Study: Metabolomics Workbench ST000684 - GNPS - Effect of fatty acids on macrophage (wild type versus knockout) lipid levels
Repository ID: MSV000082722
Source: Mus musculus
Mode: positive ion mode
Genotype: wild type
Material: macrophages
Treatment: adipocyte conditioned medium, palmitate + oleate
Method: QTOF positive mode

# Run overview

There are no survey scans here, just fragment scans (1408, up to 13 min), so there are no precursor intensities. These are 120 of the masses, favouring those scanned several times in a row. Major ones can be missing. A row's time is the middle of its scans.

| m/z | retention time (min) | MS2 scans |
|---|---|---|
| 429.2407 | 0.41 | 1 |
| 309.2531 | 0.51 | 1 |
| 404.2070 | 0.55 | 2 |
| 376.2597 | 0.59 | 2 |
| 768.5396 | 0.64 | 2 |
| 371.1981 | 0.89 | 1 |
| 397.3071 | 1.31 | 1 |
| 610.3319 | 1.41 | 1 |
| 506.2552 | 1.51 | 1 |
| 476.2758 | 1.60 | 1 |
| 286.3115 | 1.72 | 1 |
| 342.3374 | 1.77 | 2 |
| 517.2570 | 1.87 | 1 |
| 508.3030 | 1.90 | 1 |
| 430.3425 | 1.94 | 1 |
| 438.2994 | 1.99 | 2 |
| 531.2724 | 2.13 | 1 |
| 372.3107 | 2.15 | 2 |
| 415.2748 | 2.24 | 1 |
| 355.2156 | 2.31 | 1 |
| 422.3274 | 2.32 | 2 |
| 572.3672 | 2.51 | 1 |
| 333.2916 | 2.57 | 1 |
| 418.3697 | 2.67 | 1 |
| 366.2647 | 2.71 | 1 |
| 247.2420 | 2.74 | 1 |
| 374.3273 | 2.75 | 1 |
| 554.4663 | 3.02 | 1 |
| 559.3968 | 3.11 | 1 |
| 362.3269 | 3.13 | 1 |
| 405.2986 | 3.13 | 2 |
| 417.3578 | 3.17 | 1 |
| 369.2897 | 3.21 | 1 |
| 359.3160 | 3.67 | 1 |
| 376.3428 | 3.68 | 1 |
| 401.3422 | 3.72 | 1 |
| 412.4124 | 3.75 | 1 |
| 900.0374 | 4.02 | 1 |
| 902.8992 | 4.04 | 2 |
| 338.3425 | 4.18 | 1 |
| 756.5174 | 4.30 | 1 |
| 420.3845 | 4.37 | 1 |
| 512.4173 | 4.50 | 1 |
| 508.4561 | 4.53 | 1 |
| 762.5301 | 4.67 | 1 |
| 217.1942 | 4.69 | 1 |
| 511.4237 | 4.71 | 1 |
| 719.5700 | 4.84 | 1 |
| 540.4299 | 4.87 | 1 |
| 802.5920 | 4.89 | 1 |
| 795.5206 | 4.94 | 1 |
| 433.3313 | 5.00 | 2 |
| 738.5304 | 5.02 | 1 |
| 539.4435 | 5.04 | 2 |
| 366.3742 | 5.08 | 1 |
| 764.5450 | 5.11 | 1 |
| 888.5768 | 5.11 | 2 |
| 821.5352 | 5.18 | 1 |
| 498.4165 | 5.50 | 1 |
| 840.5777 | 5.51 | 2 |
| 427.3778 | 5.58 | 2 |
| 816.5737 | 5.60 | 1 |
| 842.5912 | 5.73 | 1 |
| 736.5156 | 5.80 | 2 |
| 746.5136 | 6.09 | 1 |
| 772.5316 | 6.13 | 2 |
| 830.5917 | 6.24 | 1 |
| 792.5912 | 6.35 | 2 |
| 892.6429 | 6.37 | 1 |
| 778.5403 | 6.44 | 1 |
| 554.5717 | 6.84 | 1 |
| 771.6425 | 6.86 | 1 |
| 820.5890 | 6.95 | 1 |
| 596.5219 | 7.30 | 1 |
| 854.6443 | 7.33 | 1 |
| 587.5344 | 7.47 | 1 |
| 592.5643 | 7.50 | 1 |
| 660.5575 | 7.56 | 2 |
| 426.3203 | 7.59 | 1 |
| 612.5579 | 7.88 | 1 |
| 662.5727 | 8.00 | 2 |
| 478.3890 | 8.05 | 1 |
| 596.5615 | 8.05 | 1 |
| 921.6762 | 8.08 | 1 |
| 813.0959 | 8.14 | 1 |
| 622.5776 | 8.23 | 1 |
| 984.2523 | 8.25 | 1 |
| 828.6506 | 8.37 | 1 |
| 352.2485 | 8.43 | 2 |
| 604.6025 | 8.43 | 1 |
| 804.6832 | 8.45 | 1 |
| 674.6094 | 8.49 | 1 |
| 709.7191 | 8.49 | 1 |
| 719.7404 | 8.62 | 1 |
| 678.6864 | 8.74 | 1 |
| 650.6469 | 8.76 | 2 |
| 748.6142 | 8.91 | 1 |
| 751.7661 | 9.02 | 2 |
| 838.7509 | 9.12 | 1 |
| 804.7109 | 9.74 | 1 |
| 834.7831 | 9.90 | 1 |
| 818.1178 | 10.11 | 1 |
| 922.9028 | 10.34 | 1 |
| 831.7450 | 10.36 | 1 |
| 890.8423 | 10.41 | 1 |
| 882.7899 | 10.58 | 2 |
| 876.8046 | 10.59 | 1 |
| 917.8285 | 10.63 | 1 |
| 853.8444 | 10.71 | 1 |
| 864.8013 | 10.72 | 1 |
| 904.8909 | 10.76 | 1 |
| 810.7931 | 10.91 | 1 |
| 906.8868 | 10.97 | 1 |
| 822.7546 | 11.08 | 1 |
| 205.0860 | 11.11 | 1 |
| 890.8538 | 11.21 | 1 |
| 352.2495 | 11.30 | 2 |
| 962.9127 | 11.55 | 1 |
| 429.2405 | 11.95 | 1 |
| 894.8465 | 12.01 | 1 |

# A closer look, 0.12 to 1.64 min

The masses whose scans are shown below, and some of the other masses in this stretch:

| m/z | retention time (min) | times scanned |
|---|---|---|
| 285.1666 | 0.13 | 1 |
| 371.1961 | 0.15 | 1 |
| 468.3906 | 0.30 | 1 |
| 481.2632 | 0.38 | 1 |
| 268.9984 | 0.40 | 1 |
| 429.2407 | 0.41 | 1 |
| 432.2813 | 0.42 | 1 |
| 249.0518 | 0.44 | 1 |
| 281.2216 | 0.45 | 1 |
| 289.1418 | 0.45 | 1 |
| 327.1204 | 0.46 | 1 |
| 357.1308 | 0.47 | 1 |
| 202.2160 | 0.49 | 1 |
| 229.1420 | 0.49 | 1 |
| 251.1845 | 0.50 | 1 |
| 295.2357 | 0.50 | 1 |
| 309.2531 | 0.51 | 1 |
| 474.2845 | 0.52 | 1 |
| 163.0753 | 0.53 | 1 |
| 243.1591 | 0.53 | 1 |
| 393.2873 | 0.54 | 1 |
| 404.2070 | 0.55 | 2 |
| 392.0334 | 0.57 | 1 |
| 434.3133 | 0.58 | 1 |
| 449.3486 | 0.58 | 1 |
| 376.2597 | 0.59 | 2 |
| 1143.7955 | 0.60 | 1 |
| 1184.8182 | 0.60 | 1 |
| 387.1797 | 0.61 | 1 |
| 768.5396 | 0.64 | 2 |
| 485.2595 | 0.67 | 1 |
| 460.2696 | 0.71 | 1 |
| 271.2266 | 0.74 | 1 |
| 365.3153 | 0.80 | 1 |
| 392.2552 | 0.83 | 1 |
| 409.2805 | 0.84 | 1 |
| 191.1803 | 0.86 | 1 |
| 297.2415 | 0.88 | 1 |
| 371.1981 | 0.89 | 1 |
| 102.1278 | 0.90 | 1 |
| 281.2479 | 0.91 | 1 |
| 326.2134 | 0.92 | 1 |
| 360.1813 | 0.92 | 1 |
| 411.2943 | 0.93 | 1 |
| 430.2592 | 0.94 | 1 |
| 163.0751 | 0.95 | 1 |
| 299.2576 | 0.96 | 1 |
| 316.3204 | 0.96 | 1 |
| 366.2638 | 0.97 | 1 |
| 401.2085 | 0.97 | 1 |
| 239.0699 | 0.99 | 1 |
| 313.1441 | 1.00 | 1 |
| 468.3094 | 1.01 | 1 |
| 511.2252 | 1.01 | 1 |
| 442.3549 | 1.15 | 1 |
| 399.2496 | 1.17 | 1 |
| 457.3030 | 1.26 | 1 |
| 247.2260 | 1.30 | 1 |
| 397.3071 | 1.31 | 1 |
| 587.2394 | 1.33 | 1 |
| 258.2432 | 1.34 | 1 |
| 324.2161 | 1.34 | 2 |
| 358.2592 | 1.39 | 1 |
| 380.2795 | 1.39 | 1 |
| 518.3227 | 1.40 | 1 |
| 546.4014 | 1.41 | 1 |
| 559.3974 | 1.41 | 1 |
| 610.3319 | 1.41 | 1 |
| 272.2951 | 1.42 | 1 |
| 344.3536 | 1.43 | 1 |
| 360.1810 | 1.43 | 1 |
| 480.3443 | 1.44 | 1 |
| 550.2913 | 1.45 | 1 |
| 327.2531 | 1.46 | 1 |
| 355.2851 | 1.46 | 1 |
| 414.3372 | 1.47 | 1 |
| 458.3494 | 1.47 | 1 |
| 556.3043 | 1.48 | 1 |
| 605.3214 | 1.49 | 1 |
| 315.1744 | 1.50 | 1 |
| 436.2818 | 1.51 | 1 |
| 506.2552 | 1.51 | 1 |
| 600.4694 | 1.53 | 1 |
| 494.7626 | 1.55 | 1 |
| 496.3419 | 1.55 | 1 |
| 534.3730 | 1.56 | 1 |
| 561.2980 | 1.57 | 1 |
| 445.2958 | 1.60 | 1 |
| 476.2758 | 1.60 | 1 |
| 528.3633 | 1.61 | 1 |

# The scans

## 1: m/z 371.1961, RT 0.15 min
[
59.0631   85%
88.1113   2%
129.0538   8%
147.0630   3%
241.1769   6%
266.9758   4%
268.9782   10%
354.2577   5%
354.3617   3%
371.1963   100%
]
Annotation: Ion formula probably C21H27N2O4+. Another ion of the same compound would help confirm this.

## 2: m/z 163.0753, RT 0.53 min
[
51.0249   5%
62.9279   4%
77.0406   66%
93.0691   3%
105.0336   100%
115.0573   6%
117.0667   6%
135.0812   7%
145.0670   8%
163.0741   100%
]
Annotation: Ion formula C10H11O2+; adduct and structure open. May be an in-source fragment. Confidence 0.93.

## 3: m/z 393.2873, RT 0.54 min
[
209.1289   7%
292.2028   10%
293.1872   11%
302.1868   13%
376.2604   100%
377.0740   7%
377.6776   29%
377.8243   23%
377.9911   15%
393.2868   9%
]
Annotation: Losses from the precursor: NH3 to 376.2604. Tentatively CC(C)(C)C(=O)Nc1cc(NC(=O)C(C)(C)C)cc(NC(=O)C(C)(C)C)c1 (C21H33N3O3, [M+NH4]+). Confidence 0.65.
Chance of each structure for C21H33N3O3 [M+NH4]+:
  CC(C)(C)C(=O)Nc1cc(NC(=O)C(C)(C)C)cc(NC(=O)C(C)(C)C)c1, p=65%
  other, p=35%

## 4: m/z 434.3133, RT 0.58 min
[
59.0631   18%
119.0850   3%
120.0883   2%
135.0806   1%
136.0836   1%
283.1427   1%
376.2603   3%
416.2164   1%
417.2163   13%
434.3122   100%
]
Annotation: Ion formula probably C23H40N5O3+. Another ion of the same compound would help confirm this.

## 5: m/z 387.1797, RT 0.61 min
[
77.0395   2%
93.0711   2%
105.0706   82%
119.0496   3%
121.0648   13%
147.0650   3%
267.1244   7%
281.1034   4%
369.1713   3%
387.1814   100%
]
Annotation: Fragment formulas: 281.1034 C14H17O6+, 121.0648 C8H9O+, 105.0706 C8H9+. Likely formula C22H26O6 ([M+H]+, ion C22H27O6+). Confidence 0.90.
Chance of each structure for C22H26O6 [M+H]+:
  Cc1ccc(C2OC3COC(c4ccc(C)cc4)OC3C(C(O)CO)O2)cc1, p=51%
  Cc1ccc(C2OCC(C3OC(c4ccc(C)cc4)OC3C(O)CO)O2)cc1, p=5%
  Cc1ccc(C2OCC(C(O)C(O)C3COC(c4ccc(C)cc4)O3)O2)cc1, p=4%
  other, p=40%

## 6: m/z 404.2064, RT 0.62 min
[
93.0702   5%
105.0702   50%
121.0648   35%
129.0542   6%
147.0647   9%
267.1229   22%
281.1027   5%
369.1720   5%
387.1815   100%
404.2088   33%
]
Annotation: Appears at about the same time as scan 5, and together they fit one molecule, C22H26O6, as [M+H]+ there and [M+NH4]+ here. That would make the ion C22H30NO6+.
Chance of each structure for C22H26O6 [M+NH4]+:
  Cc1ccc(C2OC3COC(c4ccc(C)cc4)OC3C(C(O)CO)O2)cc1, p=47%
  Cc1cccc(C2OC3COC(c4cccc(C)c4)OC3C(C(O)CO)O2)c1, p=6%
  Cc1ccccc1C1OC2COC(c3ccccc3C)OC2C(C(O)CO)O1, p=5%
  Cc1ccc(C2OCC(C3OC(c4ccc(C)cc4)OC3C(O)CO)O2)cc1, p=4%
  other, p=38%

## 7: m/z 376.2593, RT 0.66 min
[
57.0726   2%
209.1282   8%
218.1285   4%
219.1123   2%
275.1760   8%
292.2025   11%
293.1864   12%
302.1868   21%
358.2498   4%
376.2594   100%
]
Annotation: Elutes with scan 3, and together they fit one molecule, C21H33N3O3, as [M+NH4]+ there and [M+H]+ here. That would make the ion C21H34N3O3+.

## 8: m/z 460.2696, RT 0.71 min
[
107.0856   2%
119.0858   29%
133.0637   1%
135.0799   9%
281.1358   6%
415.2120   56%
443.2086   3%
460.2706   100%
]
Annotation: Losses from the precursor: C2H7N to 415.2120. Ion formula probably C26H38NO6+. Confidence 0.59.

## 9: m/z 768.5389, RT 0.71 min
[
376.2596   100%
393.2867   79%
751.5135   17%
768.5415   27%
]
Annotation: Losses from the precursor: NH3 to 751.5135. Tentatively CC(C)(C)C(=O)Nc1cc(NC(=O)C(C)(C)C)cc(NC(=O)C(C)(C)C)c1 (C21H33N3O3, [2M+NH4]+). Confidence 0.64. Likely class: Benzene and substituted derivatives. Another ion of the same compound would help confirm this.

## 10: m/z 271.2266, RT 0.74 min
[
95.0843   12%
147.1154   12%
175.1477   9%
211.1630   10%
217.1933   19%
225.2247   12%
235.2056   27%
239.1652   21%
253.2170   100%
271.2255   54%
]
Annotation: Losses from the precursor: 2 H2O to 235.2056. Ion formula C16H31O3+; adduct and structure open. This scan alone may not settle the call. Confidence 0.92.

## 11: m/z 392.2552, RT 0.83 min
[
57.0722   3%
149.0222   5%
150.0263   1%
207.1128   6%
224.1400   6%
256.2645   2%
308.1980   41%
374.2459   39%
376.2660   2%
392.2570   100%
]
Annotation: Ion formula C21H34N3O4+; adduct and structure open. Confidence 1.00. Likely class: Benzene and substituted derivatives.

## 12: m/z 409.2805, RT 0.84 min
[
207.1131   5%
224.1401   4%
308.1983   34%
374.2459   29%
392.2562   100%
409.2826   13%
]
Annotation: Ion formula probably C21H37N4O4+. Confidence 0.89.
Chance of each structure for C21H33N3O4 [M+NH4]+:
  CC(C)(C)C(=O)Nc1cc(NC(=O)C(C)(C)C)c(O)c(NC(=O)C(C)(C)C)c1 (in silico), p=17%
  other, p=83%

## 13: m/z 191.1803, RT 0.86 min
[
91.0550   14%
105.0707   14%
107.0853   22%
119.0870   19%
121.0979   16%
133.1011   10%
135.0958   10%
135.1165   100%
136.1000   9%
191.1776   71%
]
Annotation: Losses from the precursor: C4H8 to 135.1165. Low-mass fragments fit 135.1165 C10H15+, 133.1011 C10H13+, 107.0853 C8H11+, 105.0707 C8H9+, 91.0550 C7H7+. Tentative formulas, best first: C14H23+ 0.63.

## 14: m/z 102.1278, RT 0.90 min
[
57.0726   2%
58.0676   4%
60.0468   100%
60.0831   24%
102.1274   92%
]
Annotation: Ion formula probably C6H16N+.

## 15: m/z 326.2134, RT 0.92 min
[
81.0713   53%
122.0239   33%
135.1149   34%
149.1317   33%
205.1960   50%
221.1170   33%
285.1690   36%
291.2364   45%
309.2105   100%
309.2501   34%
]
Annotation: Low-mass fragments fit 149.1317 C11H17+.

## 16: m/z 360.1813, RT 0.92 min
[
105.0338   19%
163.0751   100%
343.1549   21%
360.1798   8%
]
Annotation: Losses from the precursor: NH3 to 343.1549. Fragment formulas: 343.1549 C20H23O5+, 163.0751 C10H11O2+. Tentatively Di(propylene glycol) dibenzoate, CC(COCC(C)OC(=O)c1ccccc1)OC(=O)c1ccccc1 or a related isomer (C20H22O5, [M+NH4]+). Confidence 0.58.
Chance of each structure for C20H22O5 [M+NH4]+:
  Di(propylene glycol) dibenzoate, CC(COCC(C)OC(=O)c1ccccc1)OC(=O)c1ccccc1, p=40%
  3-(3-benzoyloxypropoxy)propyl benzoate, O=C(OCCCOCCCOC(=O)c1ccccc1)c1ccccc1, p=8%
  2-(2-benzoyloxypropoxy)propyl benzoate, CC(COC(=O)c1ccccc1)OCC(C)OC(=O)c1ccccc1, p=4%
  2-(1-benzoyloxypropan-2-yloxy)propyl benzoate, CC(COC(=O)c1ccccc1)OC(C)COC(=O)c1ccccc1, p=3%
  other, p=45%

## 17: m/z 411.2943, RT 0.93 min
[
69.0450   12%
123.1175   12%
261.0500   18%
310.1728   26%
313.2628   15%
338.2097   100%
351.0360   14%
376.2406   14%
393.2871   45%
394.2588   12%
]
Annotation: Low-mass fragments fit 123.1175 C9H15+, 69.0450 C3H5N2+.

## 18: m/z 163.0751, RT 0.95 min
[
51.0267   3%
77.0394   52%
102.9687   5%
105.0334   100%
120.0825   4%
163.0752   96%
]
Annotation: Ion formula C10H11O2+; adduct and structure open. Confidence 1.00.
Chance of each structure:
  Allyl benzoate, C=CCOC(=O)c1ccccc1 as [M+H]+, p=32%
  Benzoylacetone, CC(=O)CC(=O)c1ccccc1 as [M+H]+, p=7%
  cyclopropyl benzoate, O=C(OC1CC1)c1ccccc1 as [M+H]+, p=4%
  3-hydroxypropyl benzoate, O=C(OCCCO)c1ccccc1 as [M+H-H2O]+, p=3%
  2-hydroxypropyl benzoate, CC(O)COC(=O)c1ccccc1 as [M+H-H2O]+, p=3%
  other, p=51%

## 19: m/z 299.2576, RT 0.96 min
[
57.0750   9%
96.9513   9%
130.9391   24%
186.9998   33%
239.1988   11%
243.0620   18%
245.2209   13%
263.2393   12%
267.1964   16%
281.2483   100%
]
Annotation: Ion formula C18H35O3+; adduct and structure open. This scan alone may not settle the call.

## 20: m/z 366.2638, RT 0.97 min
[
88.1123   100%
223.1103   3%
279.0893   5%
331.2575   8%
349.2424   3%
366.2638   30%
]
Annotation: Low-mass fragments fit 88.1123 C5H14N+. Tentative formulas, best first: C21H36NO4+ 0.21.

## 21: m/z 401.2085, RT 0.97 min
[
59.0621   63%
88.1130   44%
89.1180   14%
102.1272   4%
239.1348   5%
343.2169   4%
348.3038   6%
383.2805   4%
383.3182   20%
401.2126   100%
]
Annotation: Low-mass fragments fit 102.1272 C6H16N+, 88.1130 C5H14N+.

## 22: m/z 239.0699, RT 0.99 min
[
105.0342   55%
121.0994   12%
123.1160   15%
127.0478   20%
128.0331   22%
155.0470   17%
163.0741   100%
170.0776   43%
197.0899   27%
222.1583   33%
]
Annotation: Ion formula probably C15H11O3+. The call may need more than this one scan.

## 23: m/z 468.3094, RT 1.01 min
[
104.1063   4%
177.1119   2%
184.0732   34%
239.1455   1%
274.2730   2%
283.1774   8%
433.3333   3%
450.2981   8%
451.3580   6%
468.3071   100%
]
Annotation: Fragments: 450.2981 C22H45NO6P+, 184.0732 C5H15NO4P+, 177.1119 C8H17O4+, 104.1063 C5H14NO+. Fragments are those of a lysophosphatidylcholine. Mass fits LPC 14:0, C22H46NO7P, as [M+H]+.

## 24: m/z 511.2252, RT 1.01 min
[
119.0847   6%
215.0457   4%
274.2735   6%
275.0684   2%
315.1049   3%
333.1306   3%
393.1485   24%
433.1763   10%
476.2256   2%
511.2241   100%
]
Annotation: Losses from the precursor: C6H6 to 433.1763. Low-mass fragments fit 119.0847 C9H11+.

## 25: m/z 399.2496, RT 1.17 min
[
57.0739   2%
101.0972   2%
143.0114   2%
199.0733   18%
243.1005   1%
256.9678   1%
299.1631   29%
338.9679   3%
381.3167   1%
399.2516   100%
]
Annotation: Neutral formula C18H39O7P ([M+H]+); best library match Tri(butoxyethyl)phosphate, SMILES CCCCOCCOP(=O)(OCCOCCCC)OCCOCCCC. Could also be CCCCOC(C)OP(=O)(OC(C)OCCCC)OC(C)OCCCC. Belongs to Organic acids and derivatives > Organic phosphoric acids and derivatives.

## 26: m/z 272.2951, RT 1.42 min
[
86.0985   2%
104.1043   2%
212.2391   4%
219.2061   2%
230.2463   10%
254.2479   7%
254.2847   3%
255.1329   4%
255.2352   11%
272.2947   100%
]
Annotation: Losses from the precursor: H2O to 254.2847. Ion formula probably C17H38NO+.

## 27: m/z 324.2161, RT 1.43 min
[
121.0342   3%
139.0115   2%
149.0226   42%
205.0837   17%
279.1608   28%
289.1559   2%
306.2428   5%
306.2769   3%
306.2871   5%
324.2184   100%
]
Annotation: Ion formula probably C18H30NO4+. This scan alone may not settle the call.

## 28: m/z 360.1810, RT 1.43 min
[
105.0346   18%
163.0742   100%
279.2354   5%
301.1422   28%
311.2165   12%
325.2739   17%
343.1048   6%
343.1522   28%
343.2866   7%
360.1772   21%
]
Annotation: Assigned ions: 343.1522 C20H23O5+, 301.1422 C18H21O4+. Ion formula probably C20H26NO5+.

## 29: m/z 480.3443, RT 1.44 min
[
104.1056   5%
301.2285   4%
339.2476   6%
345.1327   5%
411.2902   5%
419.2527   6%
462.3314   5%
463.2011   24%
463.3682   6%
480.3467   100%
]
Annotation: Losses from the precursor: H2O to 462.3314.

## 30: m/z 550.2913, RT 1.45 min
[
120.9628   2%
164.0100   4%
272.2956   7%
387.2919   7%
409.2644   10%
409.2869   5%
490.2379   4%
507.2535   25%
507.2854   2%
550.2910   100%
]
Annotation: Ion formula C27H46NNaO7P+; adduct and structure open. Confidence 0.98.

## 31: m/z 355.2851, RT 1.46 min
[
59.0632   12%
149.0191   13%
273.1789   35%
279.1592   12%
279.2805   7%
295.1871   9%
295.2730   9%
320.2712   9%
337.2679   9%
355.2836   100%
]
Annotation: Ion formula probably C21H39O4+.

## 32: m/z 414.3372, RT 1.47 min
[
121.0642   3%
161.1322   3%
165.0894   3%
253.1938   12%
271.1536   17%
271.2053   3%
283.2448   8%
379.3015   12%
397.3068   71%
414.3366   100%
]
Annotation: Ion formula probably C27H44NO2+. Another ion of the same compound would help confirm this.

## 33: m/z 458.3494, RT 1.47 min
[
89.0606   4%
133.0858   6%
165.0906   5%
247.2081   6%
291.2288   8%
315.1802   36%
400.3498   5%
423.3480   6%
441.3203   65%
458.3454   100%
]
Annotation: Tentative formulas, best first: C25H48NO6+ 0.79. The first would be C25H44O6 as [M+NH4]+. Assuming C25H48NO6+: peaks explained: 441.3203 C25H45O6+, 315.1802 C16H27O6+, 165.0906 C10H13O2+.

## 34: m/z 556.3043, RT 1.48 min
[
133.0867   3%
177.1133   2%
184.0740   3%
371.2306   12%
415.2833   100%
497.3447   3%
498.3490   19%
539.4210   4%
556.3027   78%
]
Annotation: Losses from the precursor: C2H8NO4P to 415.2833. Ion formula probably C28H47NO8P+. Confidence 0.75. Likely class: Glycerophospholipids.

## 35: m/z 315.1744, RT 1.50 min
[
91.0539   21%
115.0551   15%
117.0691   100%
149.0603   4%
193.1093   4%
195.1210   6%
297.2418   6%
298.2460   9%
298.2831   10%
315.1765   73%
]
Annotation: Tentative formulas, best first: C23H23O+ 0.70; C15H27N2O3S+ 0.17. Assuming C23H23O+: peaks explained: 117.0691 C9H9+, 115.0551 C9H7+, 91.0539 C7H7+.

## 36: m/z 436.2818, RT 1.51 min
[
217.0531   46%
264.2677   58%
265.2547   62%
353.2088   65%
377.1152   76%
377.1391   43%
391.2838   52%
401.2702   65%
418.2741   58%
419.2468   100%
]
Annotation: Unknown.

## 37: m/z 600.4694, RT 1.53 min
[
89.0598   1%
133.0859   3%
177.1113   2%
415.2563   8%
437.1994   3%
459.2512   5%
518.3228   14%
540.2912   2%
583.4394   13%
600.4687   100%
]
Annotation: Ion formula C30H66NO10+; adduct and structure open. This scan alone may not settle the call.

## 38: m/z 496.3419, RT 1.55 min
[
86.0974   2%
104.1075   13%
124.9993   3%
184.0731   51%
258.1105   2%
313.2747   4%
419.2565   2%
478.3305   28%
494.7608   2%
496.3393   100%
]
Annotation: Lipid: LPC 16:0 (C24H50NO7P, [M+H]+).

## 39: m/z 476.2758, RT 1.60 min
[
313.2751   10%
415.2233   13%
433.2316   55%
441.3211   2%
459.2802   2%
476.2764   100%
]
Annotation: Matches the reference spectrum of LPE 16:0: C21H44NO7P, ion [M+Na]+.

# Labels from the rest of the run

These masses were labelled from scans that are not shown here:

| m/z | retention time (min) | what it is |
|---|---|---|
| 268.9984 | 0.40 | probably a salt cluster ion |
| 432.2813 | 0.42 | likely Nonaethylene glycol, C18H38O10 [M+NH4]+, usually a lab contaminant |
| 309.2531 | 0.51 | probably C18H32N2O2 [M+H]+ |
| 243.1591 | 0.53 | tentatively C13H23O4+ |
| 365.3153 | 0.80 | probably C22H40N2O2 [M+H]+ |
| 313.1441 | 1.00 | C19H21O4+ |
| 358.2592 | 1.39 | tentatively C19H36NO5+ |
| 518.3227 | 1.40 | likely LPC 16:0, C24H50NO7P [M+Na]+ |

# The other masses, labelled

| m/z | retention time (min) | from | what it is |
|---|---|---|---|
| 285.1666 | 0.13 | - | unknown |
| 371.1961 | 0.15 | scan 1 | tentatively C21H27N2O4+ |
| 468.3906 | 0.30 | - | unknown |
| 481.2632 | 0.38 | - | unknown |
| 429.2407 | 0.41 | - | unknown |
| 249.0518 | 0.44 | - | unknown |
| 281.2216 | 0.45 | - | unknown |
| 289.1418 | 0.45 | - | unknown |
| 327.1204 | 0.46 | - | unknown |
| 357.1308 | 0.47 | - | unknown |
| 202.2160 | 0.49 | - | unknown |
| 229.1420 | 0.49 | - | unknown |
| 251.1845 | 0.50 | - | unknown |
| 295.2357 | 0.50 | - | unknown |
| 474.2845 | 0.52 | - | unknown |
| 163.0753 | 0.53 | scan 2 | probably C10H11O2+ |
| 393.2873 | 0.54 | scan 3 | tentatively CC(C)(C)C(=O)Nc1cc(NC(=O)C(C)(C)C)cc(NC(=O)C(C)(C)C)c1, C21H33N3O3 [M+NH4]+, usually a lab contaminant |
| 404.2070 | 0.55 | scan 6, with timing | probably [M+NH4]+ of the molecule that gives 387.1797 (C22H26O6) |
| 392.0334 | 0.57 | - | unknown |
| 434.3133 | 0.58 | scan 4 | tentatively C23H40N5O3+ |
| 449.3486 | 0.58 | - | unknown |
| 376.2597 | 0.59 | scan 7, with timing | probably [M+H]+ of the molecule that gives 393.2873 (C21H33N3O3), usually a lab contaminant |
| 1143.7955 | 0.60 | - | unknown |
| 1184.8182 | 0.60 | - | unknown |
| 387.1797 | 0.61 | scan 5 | probably C22H26O6 [M+H]+ |
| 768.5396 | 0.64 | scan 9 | tentatively CC(C)(C)C(=O)Nc1cc(NC(=O)C(C)(C)C)cc(NC(=O)C(C)(C)C)c1, C21H33N3O3 [2M+NH4]+, usually a lab contaminant |
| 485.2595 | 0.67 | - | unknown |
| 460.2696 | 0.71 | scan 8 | tentatively C26H38NO6+ |
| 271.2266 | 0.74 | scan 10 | probably C16H31O3+ |
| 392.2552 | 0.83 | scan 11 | C21H34N3O4+ |
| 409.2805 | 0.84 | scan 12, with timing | tentatively C21H37N4O4+, though it may just be [M+2Na-H]+ of the molecule that gives 365.3153 (C22H40N2O2) |
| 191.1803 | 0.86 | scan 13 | unknown |
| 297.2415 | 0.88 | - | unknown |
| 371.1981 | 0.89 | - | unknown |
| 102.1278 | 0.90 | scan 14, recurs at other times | tentatively C6H16N+ (perhaps background, or a peak's tail) |
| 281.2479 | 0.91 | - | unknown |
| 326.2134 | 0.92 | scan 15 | unknown |
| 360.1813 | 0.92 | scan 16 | tentatively Di(propylene glycol) dibenzoate or an isomer, C20H22O5 [M+NH4]+, usually a lab contaminant |
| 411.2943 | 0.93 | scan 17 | unknown |
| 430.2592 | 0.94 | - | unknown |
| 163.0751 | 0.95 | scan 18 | C10H11O2+ |
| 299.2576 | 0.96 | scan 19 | probably C18H35O3+ |
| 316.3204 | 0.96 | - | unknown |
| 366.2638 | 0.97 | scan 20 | unknown |
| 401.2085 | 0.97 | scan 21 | unknown |
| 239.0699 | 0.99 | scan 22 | tentatively C15H11O3+ |
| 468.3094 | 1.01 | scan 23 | LPC 14:0, C22H46NO7P [M+H]+ |
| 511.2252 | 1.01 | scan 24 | unknown |
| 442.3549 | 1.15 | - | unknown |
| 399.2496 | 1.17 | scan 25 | putatively Tri(butoxyethyl)phosphate or an isomer, C18H39O7P [M+H]+, usually a lab contaminant |
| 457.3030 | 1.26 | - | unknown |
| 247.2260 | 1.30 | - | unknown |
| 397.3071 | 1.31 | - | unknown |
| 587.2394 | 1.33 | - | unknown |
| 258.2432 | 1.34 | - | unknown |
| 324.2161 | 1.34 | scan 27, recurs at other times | tentatively C18H30NO4+ (perhaps background, or a peak's tail) |
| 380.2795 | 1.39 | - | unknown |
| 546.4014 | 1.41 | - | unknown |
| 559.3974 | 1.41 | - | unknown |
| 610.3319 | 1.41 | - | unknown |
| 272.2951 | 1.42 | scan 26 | tentatively C17H38NO+ |
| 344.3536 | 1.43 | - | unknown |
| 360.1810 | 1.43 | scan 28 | tentatively C20H26NO5+ |
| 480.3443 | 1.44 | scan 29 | unknown |
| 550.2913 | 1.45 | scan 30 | C27H46NNaO7P+ |
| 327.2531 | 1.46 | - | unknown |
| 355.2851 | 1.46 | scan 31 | tentatively C21H39O4+ |
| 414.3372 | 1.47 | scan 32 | tentatively C27H44NO2+ |
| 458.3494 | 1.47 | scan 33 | unknown |
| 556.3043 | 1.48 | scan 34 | tentatively C28H47NO8P+ |
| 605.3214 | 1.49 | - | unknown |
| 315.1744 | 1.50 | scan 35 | unknown |
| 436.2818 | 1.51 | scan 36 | unknown |
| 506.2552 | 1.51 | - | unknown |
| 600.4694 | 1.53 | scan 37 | probably C30H66NO10+ |
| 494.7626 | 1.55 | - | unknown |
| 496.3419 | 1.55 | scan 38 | LPC 16:0, C24H50NO7P [M+H]+ |
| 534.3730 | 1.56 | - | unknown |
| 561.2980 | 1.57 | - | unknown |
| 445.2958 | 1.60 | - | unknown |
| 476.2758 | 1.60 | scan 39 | putatively LPE 16:0, C21H44NO7P [M+Na]+ |
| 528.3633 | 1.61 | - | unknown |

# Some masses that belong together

- At 0.54 min, 2 masses probably come from one molecule, tentatively CC(C)(C)C(=O)Nc1cc(NC(=O)C(C)(C)C)cc(NC(=O)C(C)(C)C)c1 (C21H33N3O3), usually a lab contaminant: 393.2873 [M+NH4]+ and 376.2597 [M+H]+.
- At 0.61 min, 2 masses probably come from one molecule, C22H26O6: 387.1797 [M+H]+ and 404.2070 [M+NH4]+.